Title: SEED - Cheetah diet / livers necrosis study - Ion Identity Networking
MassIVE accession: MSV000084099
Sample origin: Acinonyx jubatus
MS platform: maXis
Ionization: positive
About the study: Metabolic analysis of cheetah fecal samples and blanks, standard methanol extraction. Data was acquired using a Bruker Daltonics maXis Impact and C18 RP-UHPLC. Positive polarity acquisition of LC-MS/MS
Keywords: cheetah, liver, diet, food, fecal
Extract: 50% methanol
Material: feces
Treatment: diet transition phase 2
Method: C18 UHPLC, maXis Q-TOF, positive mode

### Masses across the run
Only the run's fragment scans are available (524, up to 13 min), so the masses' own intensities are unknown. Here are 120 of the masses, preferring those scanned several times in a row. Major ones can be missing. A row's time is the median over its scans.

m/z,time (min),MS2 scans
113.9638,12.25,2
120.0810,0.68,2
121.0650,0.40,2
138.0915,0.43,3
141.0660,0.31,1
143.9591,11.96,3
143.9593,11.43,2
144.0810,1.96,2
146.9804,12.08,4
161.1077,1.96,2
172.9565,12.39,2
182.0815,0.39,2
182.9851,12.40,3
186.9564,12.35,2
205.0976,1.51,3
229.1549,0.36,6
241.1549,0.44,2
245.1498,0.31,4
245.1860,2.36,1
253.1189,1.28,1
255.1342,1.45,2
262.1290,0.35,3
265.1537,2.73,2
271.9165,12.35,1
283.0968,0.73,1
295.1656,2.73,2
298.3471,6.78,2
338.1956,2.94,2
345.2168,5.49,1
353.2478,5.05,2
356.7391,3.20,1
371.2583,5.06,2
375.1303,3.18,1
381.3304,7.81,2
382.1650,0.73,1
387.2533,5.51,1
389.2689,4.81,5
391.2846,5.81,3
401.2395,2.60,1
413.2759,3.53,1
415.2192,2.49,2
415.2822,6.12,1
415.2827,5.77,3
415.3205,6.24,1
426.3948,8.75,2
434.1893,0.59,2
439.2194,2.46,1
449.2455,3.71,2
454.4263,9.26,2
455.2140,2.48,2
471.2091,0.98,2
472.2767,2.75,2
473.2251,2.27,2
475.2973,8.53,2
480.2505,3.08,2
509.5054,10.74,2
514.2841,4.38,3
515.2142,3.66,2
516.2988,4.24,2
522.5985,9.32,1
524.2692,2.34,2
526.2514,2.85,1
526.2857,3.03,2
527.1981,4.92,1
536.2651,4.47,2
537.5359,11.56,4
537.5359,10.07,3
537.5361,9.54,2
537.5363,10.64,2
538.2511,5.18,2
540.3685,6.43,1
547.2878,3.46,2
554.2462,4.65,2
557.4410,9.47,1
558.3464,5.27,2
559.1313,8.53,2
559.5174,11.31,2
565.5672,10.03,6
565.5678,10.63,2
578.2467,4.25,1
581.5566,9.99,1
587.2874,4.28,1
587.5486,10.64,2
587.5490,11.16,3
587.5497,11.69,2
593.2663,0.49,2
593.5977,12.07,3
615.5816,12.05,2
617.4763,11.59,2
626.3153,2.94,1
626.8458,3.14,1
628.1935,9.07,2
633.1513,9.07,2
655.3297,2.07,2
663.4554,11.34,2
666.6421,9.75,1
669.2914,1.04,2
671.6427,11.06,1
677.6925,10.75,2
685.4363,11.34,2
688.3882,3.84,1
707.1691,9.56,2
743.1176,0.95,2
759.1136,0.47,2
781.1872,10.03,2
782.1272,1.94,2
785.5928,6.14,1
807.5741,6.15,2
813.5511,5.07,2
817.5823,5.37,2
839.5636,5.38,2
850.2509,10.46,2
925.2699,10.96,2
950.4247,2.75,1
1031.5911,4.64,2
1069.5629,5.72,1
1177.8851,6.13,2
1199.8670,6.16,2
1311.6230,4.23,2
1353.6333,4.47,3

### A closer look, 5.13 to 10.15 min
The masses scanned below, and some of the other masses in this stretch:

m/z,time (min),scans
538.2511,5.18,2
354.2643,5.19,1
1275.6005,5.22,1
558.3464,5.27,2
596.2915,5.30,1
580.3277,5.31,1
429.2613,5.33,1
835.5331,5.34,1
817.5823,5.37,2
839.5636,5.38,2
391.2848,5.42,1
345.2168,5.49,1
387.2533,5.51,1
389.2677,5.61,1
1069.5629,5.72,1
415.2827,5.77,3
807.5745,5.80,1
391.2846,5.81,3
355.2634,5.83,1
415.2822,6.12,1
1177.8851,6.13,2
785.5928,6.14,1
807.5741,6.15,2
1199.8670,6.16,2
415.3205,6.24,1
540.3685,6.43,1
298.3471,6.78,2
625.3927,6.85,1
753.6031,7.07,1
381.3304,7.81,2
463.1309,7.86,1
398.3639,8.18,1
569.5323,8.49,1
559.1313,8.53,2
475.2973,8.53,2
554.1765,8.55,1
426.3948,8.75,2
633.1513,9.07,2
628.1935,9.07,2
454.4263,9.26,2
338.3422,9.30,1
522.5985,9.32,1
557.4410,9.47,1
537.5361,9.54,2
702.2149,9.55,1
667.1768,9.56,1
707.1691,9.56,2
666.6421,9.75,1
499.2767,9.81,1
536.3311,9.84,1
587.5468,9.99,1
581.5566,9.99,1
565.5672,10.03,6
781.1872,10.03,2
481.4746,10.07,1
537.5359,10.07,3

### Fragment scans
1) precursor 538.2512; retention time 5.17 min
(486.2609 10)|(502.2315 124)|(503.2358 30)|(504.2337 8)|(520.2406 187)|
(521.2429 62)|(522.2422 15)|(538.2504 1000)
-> Losses from the precursor: H2O to 520.2406, 2 H2O to 502.2315.

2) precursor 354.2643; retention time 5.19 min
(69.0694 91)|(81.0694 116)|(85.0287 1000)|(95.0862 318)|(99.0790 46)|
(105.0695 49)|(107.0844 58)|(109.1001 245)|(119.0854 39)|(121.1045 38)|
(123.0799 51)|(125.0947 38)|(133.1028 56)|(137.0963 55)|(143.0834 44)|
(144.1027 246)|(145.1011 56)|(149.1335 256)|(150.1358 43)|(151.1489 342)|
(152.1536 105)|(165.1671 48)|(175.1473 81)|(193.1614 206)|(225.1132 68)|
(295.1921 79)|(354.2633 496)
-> Lipid: CAR 13:2 (C20H35NO4, [M+H]+).
Peak assignments: 354.2633 C20H36NO4+ precursor | 225.1132 C12H17O4+ (loss of C8H19N) | 151.1489 C11H19+ | 149.1335 C11H17+ | 145.1011 C11H13+ | 144.1027 C7H14NO2+ | 137.0963 C9H13O+ | 123.0799 C8H11O+ | 105.0695 C8H9+ | 95.0862 C7H11+ | 85.0287 C4H5O2+ | 81.0694 C6H9+ | 69.0694 C5H9+

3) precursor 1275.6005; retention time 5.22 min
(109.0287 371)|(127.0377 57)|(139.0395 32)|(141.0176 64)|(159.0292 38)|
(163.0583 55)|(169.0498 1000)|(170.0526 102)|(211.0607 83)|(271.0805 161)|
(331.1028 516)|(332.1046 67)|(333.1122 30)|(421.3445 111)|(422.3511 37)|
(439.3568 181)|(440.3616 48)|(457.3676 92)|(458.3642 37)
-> [M+H]+ of C61H94O28; probably Soyasaponin Af, CC(=O)OCC1OC(OC2C(O)COC(OC3C(O)C(C)(C)CC4C5=CCC6C7(C)CCC(OC8OC(C(=O)O)C(O)C(O)C8OC8OC(CO)C(O)C(O)C8O)C(C)(CO)C7CCC6(C)C5(C)CCC43C)C2O)C(OC(C)=O)C(OC(C)=O)C1OC(C)=O or a near isomer. Confidence 0.78. Likely class: Organooxygen compounds.
Peak assignments: 457.3676 C30H49O3+ | 439.3568 C30H47O2+ | 331.1028 C14H19O9+ | 211.0607 C10H11O5+ | 169.0498 C8H9O4+ | 141.0176 C6H5O4+ | 109.0287 C6H5O2+

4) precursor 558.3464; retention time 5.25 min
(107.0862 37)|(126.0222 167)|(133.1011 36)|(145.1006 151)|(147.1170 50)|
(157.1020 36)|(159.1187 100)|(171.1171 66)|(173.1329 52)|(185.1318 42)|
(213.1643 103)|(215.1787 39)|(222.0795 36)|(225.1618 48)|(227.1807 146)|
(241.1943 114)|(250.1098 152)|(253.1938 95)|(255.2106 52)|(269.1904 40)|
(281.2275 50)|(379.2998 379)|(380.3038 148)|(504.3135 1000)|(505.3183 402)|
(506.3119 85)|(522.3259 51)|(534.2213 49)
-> C29H52NO7S+; most likely C29H51NO7S as [M+H]+. No structure assigned. Confidence 0.90. Likely class: Steroids and steroid derivatives.
Ranked candidates for C29H51NO7S [M+H]+: CC(CCCC(C)C1CCC2C3C(O)CC4CC(O)CCC4(C)C3CC(O)C12C)C(=O)NCCS(=O)(=O)O, p=0.44 | something else, p=0.56
Peak assignments: 522.3259 C29H48NO5S+ (loss of 2 H2O) | 504.3135 C29H46NO4S+ (loss of 3 H2O) | 379.2998 C27H39O+ | 281.2275 C21H29+ | 255.2106 C19H27+ | 227.1807 C17H23+ | 213.1643 C16H21+ | 185.1318 C14H17+ | 173.1329 C13H17+ | 171.1171 C13H15+ | 147.1170 C11H15+ | 145.1006 C11H13+ | 126.0222 C2H8NO3S+

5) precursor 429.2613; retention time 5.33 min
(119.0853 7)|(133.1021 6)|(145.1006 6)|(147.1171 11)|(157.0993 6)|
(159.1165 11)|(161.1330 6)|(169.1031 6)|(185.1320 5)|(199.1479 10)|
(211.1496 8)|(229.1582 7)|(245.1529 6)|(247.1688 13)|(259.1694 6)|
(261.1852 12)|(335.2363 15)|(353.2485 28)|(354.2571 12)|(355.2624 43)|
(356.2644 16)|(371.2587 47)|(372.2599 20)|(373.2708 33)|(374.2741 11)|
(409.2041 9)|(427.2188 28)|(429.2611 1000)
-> [M+Na]+ of C24H38O5; a weak lead is 3-Dehydrocholic acid, CC(CCC(=O)O)C1CCC2C3C(O)CC4CC(=O)CCC4(C)C3CC(O)C12C or something close to it. Confidence 0.64. Likely class: Steroids and steroid derivatives.
Ranked candidates for C24H38O5 [M+Na]+: 3-Dehydrocholic acid, CC(CCC(=O)O)C1CCC2C3C(O)CC4CC(=O)CCC4(C)C3CC(O)C12C, p=0.39 | CC(CCC(=O)O)C1CCC2C3CCC4CC(O)CC(=O)C4(C)C3CC(O)C12C, p=0.04 | CC(CCC(=O)O)C1CC(O)C2=C3CCC4CC(O)CCC4(C)C3CC(O)C21C, p=0.03 | something else, p=0.54
Peak assignments: 429.2611 C24H38NaO5+ precursor | 373.2708 C22H38NaO3+ (loss of C2O2) | 371.2587 C24H35O3+ | 353.2485 C24H33O2+ | 335.2363 C24H31O+ | 261.1852 C17H25O2+ (loss of C7H13NaO3) | 259.1694 C17H23O2+ (loss of C7H15NaO3) | 247.1688 C16H23O2+ (loss of C8H15NaO3) | 245.1529 C16H21O2+ (loss of C8H17NaO3) | 229.1582 C16H21O+ | 199.1479 C15H19+ | 185.1320 C14H17+ | 161.1330 C12H17+ | 159.1165 C12H15+ | 147.1171 C11H15+ | 145.1006 C11H13+ | 133.1021 C10H13+ | 119.0853 C9H11+

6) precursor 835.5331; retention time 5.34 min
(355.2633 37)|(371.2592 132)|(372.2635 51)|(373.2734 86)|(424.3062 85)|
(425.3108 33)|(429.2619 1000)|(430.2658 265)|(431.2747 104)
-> Appears at about the same time as scan 5, and the two masses fit one molecule, C24H38O5, as [M+Na]+ there and [2M+Na]+ here. So this ion is probably C48H76NaO10+.
Peak assignments: 431.2747 C33H35+ | 429.2619 C24H38NaO5+ | 373.2734 C24H37O3+ | 371.2592 C24H35O3+

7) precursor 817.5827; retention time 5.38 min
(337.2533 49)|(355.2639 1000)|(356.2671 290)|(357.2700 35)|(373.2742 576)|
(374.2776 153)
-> Composition C48H81O10+; not identified further. Confidence 1.00. Likely class: Steroids and steroid derivatives.
Peak assignments: 373.2742 C24H37O3+ | 355.2639 C24H35O2+ | 337.2533 C24H33O+

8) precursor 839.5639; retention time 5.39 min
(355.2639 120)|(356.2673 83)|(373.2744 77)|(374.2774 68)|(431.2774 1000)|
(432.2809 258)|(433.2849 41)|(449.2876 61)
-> Composition C48H80NaO10+; not identified further. Confidence 1.00. Likely class: Steroids and steroid derivatives.
Peak assignments: 449.2876 C24H42NaO6+ | 431.2774 C24H40NaO5+ | 373.2744 C24H37O3+ | 355.2639 C24H35O2+

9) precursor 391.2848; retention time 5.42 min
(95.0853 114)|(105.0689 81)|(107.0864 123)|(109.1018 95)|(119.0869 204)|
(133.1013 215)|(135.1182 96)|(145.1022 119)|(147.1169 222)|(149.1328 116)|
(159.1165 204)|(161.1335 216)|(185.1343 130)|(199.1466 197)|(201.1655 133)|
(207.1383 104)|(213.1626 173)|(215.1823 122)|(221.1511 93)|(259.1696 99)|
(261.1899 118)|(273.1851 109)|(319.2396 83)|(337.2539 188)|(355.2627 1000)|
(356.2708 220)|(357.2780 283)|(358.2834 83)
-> Composition C24H39O4+; not identified further. Confidence 0.99. Likely class: Steroids and steroid derivatives.
Peak assignments: 356.2708 C24H36O2+• | 355.2627 C24H35O2+ (loss of 2 H2O) | 337.2539 C24H33O+ (loss of 3 H2O) | 273.1851 C18H25O2+ (loss of C6H14O2) | 259.1696 C17H23O2+ (loss of C7H16O2) | 207.1383 C13H19O2+ (loss of C11H20O2) | 161.1335 C12H17+ | 159.1165 C12H15+ | 149.1328 C11H17+ | 147.1169 C11H15+ | 145.1022 C11H13+ | 133.1013 C10H13+ | 109.1018 C8H13+ | 107.0864 C8H11+ | 95.0853 C7H11+

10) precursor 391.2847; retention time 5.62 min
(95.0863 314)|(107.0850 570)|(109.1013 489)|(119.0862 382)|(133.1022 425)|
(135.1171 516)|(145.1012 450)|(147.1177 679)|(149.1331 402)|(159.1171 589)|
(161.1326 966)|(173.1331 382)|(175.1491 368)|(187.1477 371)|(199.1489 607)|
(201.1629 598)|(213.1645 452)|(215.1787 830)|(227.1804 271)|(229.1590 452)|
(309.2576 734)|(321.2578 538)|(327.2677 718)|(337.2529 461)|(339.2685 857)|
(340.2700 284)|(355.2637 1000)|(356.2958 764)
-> Level 3: C24H38O4 | [M+H]+ | 12-Ketolithocholic acid or isomer | CC(CCC(=O)O)C1CCC2C3CCC4CC(O)CCC4(C)C3CC(=O)C12C. Compound class: Lipids and lipid-like molecules / Steroids and steroid derivatives.
Peak assignments: 355.2637 C24H35O2+ (loss of 2 H2O) | 337.2529 C24H33O+ (loss of 3 H2O) | 327.2677 C23H35O+ (loss of CH2O2 + H2O) | 309.2576 C23H33+ | 229.1590 C16H21O+ (loss of C8H18O3) | 227.1804 C17H23+ (loss of C7H16O4) | 215.1787 C16H23+ (loss of C8H16O4) | 213.1645 C16H21+ (loss of C8H18O4) | 199.1489 C15H19+ (loss of C9H20O4) | 187.1477 C14H19+ | 175.1491 C13H19+ | 173.1331 C13H17+ | 161.1326 C12H17+ | 159.1171 C12H15+ | 149.1331 C11H17+ | 147.1177 C11H15+ | 145.1012 C11H13+ | 135.1171 C10H15+ | 133.1022 C10H13+ | 119.0862 C9H11+ | 109.1013 C8H13+ | 107.0850 C8H11+ | 95.0863 C7H11+

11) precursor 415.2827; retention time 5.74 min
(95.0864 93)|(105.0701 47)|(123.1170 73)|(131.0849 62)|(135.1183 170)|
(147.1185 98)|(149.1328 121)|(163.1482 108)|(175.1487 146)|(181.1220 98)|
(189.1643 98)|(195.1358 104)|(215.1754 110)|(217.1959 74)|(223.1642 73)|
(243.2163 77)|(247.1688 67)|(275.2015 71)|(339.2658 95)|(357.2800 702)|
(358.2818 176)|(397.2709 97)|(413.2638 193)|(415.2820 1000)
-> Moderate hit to ChenoDeoxyCholic acid, C(CC(=O)O)C(C)C1CCC2C3C(O)CC4CC(O)CCC4(C)C3CCC12C; C24H40O4 as [M+Na]+. The formula is firmer than the structure. Belongs to Lipids and lipid-like molecules > Steroids and steroid derivatives.
Peak assignments: 415.2820 C24H40NaO4+ precursor | 397.2709 C24H38NaO3+ (loss of H2O) | 357.2800 C24H37O2+ | 275.2015 C18H27O2+ (loss of C6H13NaO2) | 247.1688 C16H23O2+ (loss of C8H17NaO2) | 217.1959 C16H25+ (loss of C8H15NaO4) | 195.1358 C10H20NaO2+ | 189.1643 C14H21+ | 181.1220 C11H17O2+ | 175.1487 C13H19+ | 163.1482 C12H19+ | 149.1328 C11H17+ | 123.1170 C9H15+ | 105.0701 C8H9+ | 95.0864 C7H11+

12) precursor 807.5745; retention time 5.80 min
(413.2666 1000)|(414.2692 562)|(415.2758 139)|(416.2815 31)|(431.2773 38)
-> Composition C48H80NaO8+; not identified further. Confidence 0.96. Likely class: Steroids and steroid derivatives.
Ranked candidates for C24H40O4 [2M+Na]+: ChenoDeoxyCholic acid, CC(CCC(=O)O)C1CCC2C3C(O)CC4CC(O)CCC4(C)C3CCC12C, p=0.12 | Hyodeoxycholic acid, CC(CCC(=O)O)C1CCC2C3CC(O)C4CC(O)CCC4(C)C3CCC12C, p=0.09 | CC(CCC(=O)O)C1CCC2C3CCC4CC(O)CCC4(C)C3C(O)CC12C, p=0.07 | Isodeoxycholic acid, CC(CCC(=O)O)C1CCC2C3C(O)CC4CCCCC4(C)C3CC(O)C12C, p=0.03 | something else, p=0.69
Peak assignments: 413.2666 C24H38NaO4+

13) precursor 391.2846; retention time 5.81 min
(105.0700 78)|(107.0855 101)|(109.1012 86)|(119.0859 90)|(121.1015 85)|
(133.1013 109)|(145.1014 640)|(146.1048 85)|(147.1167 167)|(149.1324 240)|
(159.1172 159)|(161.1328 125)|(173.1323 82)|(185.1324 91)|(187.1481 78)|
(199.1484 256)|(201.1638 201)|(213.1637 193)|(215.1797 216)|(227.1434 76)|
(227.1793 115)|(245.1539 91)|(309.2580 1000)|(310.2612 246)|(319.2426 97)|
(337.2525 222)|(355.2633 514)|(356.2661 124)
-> 12-Ketolithocholic acid, C24H38O4, [M+H]+, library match (level 2). SMILES CC(CCC(=O)O)C1CCC2C3CCC4CC(O)CCC4(C)C3CC(=O)C12C. Compound class: Steroids and steroid derivatives.
Peak assignments: 355.2633 C24H35O2+ (loss of 2 H2O) | 337.2525 C24H33O+ (loss of 3 H2O) | 319.2426 C24H31+ | 309.2580 C23H33+ | 245.1539 C16H21O2+ (loss of C8H18O2) | 227.1793 C17H23+ (loss of C7H16O4) | 215.1797 C16H23+ (loss of C8H16O4) | 213.1637 C16H21+ (loss of C8H18O4) | 201.1638 C15H21+ (loss of C9H18O4) | 199.1484 C15H19+ (loss of C9H20O4) | 187.1481 C14H19+ | 185.1324 C14H17+ | 173.1323 C13H17+ | 161.1328 C12H17+ | 159.1172 C12H15+ | 149.1324 C11H17+ | 147.1167 C11H15+ | 145.1014 C11H13+ | 133.1013 C10H13+ | 121.1015 C9H13+ | 119.0859 C9H11+ | 109.1012 C8H13+ | 107.0855 C8H11+ | 105.0700 C8H9+

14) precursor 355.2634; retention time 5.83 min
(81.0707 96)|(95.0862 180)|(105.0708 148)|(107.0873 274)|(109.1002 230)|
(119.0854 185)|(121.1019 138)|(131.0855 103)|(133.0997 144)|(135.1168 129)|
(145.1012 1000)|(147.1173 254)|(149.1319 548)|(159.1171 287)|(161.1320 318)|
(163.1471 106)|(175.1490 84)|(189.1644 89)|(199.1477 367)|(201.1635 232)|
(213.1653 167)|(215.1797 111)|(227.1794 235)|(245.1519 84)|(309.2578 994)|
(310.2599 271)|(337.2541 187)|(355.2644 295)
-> Comes out with scan 13, and together they fit one molecule, C24H38O4, as [M+H]+ there and [M+H-2H2O]+ here. The ion is then C24H35O2+.
Peak assignments: 355.2644 C24H35O2+ precursor | 337.2541 C24H33O+ (loss of H2O) | 309.2578 C23H33+ (loss of CH2O2) | 227.1794 C17H23+ (loss of C7H12O2) | 215.1797 C16H23+ (loss of C8H12O2) | 201.1635 C15H21+ (loss of C9H14O2) | 199.1477 C15H19+ (loss of C9H16O2) | 189.1644 C14H21+ (loss of C10H14O2) | 175.1490 C13H19+ (loss of C11H16O2) | 161.1320 C12H17+ (loss of C12H18O2) | 159.1171 C12H15+ (loss of C12H20O2) | 149.1319 C11H17+ | 147.1173 C11H15+ | 145.1012 C11H13+ | 135.1168 C10H15+ | 131.0855 C10H11+ | 121.1019 C9H13+ | 119.0854 C9H11+ | 105.0708 C8H9+ | 95.0862 C7H11+ | 81.0707 C6H9+

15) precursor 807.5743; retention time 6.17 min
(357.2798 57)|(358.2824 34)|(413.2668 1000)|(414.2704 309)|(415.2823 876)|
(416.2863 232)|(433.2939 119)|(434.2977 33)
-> Composition C48H80NaO8+; not identified further. Confidence 0.96. Likely class: Steroids and steroid derivatives.
Peak assignments: 433.2939 C24H42NaO5+ | 415.2823 C24H40NaO4+ | 413.2668 C24H38NaO4+ | 357.2798 C24H37O2+

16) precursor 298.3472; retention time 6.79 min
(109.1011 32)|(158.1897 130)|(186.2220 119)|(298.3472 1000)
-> Composition C20H44N+; not identified further. Confidence 1.00. Likely class: Organonitrogen compounds.
Peak assignments: 298.3472 C20H44N+ precursor | 186.2220 C12H28N+ (loss of C8H16) | 158.1897 C10H24N+ (loss of C10H20)

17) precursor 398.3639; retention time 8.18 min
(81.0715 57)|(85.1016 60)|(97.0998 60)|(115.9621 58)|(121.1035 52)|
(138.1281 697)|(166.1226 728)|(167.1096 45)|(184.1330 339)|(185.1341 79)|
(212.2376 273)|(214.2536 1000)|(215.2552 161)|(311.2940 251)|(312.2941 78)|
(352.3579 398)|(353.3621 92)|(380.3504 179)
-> C24H48NO3+; most likely C24H47NO3 as [M+H]+. No structure assigned. Confidence 0.79. Likely class: Fatty Acyls.
Ranked candidates for C24H47NO3 [M+H]+: CCCCCCCCCCCCCCNC(=O)CCCCCCCCC(=O)O (in silico), p=0.20 | something else, p=0.80
Peak assignments: 352.3579 C23H46NO+ (loss of CH2O2) | 311.2940 C20H39O2+ (loss of C4H9NO) | 214.2536 C14H32N+ (loss of C10H16O3) | 212.2376 C14H30N+ (loss of C10H18O3) | 184.1330 C10H18NO2+ | 166.1226 C10H16NO+ | 138.1281 C9H16N+ | 85.1016 C6H13+

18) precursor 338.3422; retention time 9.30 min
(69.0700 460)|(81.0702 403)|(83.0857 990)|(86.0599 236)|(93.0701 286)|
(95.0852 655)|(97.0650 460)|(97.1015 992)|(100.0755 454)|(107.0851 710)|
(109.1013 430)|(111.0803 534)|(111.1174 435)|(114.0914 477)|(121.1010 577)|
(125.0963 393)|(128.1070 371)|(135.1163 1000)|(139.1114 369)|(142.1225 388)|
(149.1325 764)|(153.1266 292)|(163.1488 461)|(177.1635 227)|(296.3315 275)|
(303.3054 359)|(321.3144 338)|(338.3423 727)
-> C22H44NO+; most likely C22H43NO as [M+H]+. No structure assigned. Confidence 0.96. Likely class: Fatty Acyls.
Peak assignments: 338.3423 C22H44NO+ precursor | 303.3054 C22H39+ (loss of H2O + NH3) | 296.3315 C20H42N+ (loss of C2H2O) | 177.1635 C13H21+ | 163.1488 C12H19+ | 153.1266 C10H17O+ (loss of C12H27N) | 149.1325 C11H17+ | 142.1225 C8H16NO+ (loss of C14H28) | 139.1114 C9H15O+ (loss of C13H29N) | 135.1163 C10H15+ | 128.1070 C7H14NO+ | 125.0963 C8H13O+ | 121.1010 C9H13+ | 114.0914 C6H12NO+ | 111.1174 C8H15+ | 111.0803 C7H11O+ | 109.1013 C8H13+ | 107.0851 C8H11+ | 100.0755 C5H10NO+ | 97.1015 C7H13+ | 97.0650 C6H9O+ | 95.0852 C7H11+ | 93.0701 C7H9+ | 86.0599 C4H8NO+ | 83.0857 C6H11+ | 81.0702 C6H9+ | 69.0700 C5H9+

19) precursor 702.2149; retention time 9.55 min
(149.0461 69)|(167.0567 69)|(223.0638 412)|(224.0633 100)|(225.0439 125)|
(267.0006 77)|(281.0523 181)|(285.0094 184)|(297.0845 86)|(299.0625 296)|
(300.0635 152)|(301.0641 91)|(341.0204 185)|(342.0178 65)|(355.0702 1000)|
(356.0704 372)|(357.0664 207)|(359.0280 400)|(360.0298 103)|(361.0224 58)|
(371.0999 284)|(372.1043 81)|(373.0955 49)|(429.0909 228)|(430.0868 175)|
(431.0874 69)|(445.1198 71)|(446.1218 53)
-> Low-mass fragments fit 167.0567 C6H7N4O2+, 149.0461 C6H5N4O+.

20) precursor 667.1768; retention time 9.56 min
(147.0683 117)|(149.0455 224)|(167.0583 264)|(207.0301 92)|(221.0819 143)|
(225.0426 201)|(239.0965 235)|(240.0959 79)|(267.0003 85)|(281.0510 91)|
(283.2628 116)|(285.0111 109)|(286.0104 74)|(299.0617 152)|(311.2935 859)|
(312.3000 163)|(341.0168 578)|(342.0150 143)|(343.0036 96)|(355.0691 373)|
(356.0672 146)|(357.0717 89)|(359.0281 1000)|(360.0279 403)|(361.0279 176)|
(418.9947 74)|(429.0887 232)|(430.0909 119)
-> Reads as siloxane background ion. Confidence 0.95.

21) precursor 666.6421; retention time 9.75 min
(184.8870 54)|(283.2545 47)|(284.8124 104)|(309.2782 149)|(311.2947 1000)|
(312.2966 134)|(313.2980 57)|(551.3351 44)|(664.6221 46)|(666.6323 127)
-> Best ion formula, uncertain: C42H84NO4+. Confidence 0.64.
Peak assignments: 311.2947 C20H39O2+ | 309.2782 C20H37O2+

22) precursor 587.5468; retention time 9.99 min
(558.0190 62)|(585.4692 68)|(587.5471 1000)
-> Composition C36H72N2NaO2+; not identified further. This ion alone may not settle the call.

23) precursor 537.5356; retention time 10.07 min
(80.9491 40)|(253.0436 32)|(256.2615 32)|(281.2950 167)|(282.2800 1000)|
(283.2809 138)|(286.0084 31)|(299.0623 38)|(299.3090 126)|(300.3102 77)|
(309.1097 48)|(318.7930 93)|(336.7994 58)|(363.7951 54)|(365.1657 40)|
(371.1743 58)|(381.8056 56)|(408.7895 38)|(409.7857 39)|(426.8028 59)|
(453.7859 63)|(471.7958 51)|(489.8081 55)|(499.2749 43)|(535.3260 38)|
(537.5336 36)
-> [M+H]+ of C34H68N2O2; a weak lead is N-[2-(hexadecanoylamino)ethyl]hexadecanamide, CCCCCCCCCCCCCCCC(=O)NCCNC(=O)CCCCCCCCCCCCCCC or something close to it. Confidence 0.64. Likely class: Fatty Acyls.
Peak assignments: 537.5336 C34H69N2O2+ precursor | 282.2800 C18H36NO+ | 281.2950 C18H37N2+

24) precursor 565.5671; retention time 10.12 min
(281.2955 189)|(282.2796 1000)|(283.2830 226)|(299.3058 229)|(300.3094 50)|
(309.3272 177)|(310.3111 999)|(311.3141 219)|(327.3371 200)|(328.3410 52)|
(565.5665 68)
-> [M+H]+ of C36H72N2O2; probably N-[2-(hexadecanoylamino)ethyl]octadecanamide, CCCCCCCCCCCCCCCCCC(=O)NCCNC(=O)CCCCCCCCCCCCCCC or a near isomer. Confidence 0.73. Likely class: Fatty Acyls.
Peak assignments: 565.5665 C36H73N2O2+ precursor | 327.3371 C20H43N2O+ | 310.3111 C20H40NO+ | 309.3272 C20H41N2+ | 299.3058 C18H39N2O+ | 282.2796 C18H36NO+ | 281.2955 C18H37N2+

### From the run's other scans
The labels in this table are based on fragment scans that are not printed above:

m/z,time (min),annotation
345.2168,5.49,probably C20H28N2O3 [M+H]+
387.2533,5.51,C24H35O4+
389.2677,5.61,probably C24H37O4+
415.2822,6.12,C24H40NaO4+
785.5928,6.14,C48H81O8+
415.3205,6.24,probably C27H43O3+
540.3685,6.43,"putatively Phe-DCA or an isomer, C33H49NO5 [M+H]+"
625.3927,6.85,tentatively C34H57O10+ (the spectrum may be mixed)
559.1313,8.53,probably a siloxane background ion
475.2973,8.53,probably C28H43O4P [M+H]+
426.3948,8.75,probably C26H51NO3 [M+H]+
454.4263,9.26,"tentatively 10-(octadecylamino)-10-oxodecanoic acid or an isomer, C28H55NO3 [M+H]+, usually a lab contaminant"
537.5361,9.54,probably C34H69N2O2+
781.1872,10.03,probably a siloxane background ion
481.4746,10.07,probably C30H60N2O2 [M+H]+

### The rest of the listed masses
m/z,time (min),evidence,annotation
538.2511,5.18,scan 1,unassigned
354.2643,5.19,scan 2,"CAR 13:2, C20H35NO4 [M+H]+"
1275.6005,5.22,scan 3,"likely Soyasaponin Af or an isomer, C61H94O28 [M+H]+"
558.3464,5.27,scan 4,probably C29H51NO7S [M+H]+
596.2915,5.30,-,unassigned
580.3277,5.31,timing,probably [M+Na]+ of the molecule that gives 558.3464 (C29H51NO7S)
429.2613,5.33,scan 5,"tentatively 3-Dehydrocholic acid or an isomer, C24H38O5 [M+Na]+"
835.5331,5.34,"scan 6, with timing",probably [2M+Na]+ of the molecule that gives 429.2613 (tentatively 3-Dehydrocholic acid or an isomer)
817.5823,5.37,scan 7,C48H81O10+
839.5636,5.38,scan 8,C48H80NaO10+
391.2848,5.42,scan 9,C24H39O4+
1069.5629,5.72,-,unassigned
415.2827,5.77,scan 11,"tentatively ChenoDeoxyCholic acid or an isomer, C24H40O4 [M+Na]+"
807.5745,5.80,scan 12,C48H80NaO8+
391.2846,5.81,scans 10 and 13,"putatively 12-Ketolithocholic acid, C24H38O4 [M+H]+"
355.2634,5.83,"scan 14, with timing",probably [M+H-2H2O]+ of the molecule that gives 391.2846 (putatively 12-Ketolithocholic acid)
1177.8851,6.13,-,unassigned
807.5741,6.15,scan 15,C48H80NaO8+
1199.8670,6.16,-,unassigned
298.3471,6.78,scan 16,C20H44N+
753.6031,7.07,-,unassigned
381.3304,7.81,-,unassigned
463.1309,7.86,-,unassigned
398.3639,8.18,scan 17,probably C24H47NO3 [M+H]+
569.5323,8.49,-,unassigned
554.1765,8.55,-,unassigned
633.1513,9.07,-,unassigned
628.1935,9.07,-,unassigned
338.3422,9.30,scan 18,probably C22H43NO [M+H]+
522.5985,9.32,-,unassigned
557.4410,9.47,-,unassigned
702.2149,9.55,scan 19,unassigned
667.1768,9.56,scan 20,probably a siloxane background ion
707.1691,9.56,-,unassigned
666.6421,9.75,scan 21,tentatively C42H84NO4+
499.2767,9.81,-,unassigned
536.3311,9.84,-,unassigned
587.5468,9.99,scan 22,probably C36H72N2NaO2+
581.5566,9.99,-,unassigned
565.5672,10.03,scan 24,"likely N-[2-(hexadecanoylamino)ethyl]octadecanamide or an isomer, C36H72N2O2 [M+H]+, usually a lab contaminant"
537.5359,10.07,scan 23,"tentatively N-[2-(hexadecanoylamino)ethyl]hexadecanamide or an isomer, C34H68N2O2 [M+H]+, usually a lab contaminant"

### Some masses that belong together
- At 5.27 min, 2 masses probably come from one molecule, C29H51NO7S: 558.3464 [M+H]+ and 580.3277 [M+Na]+.
- At 5.33 min, 2 masses probably come from one molecule, tentatively 3-Dehydrocholic acid or an isomer (C24H38O5): 429.2613 [M+Na]+ and 835.5331 [2M+Na]+.
- At 5.81 min, 2 masses probably come from one molecule, putatively 12-Ketolithocholic acid (C24H38O4): 391.2846 [M+H]+ and 355.2634 [M+H-2H2O]+.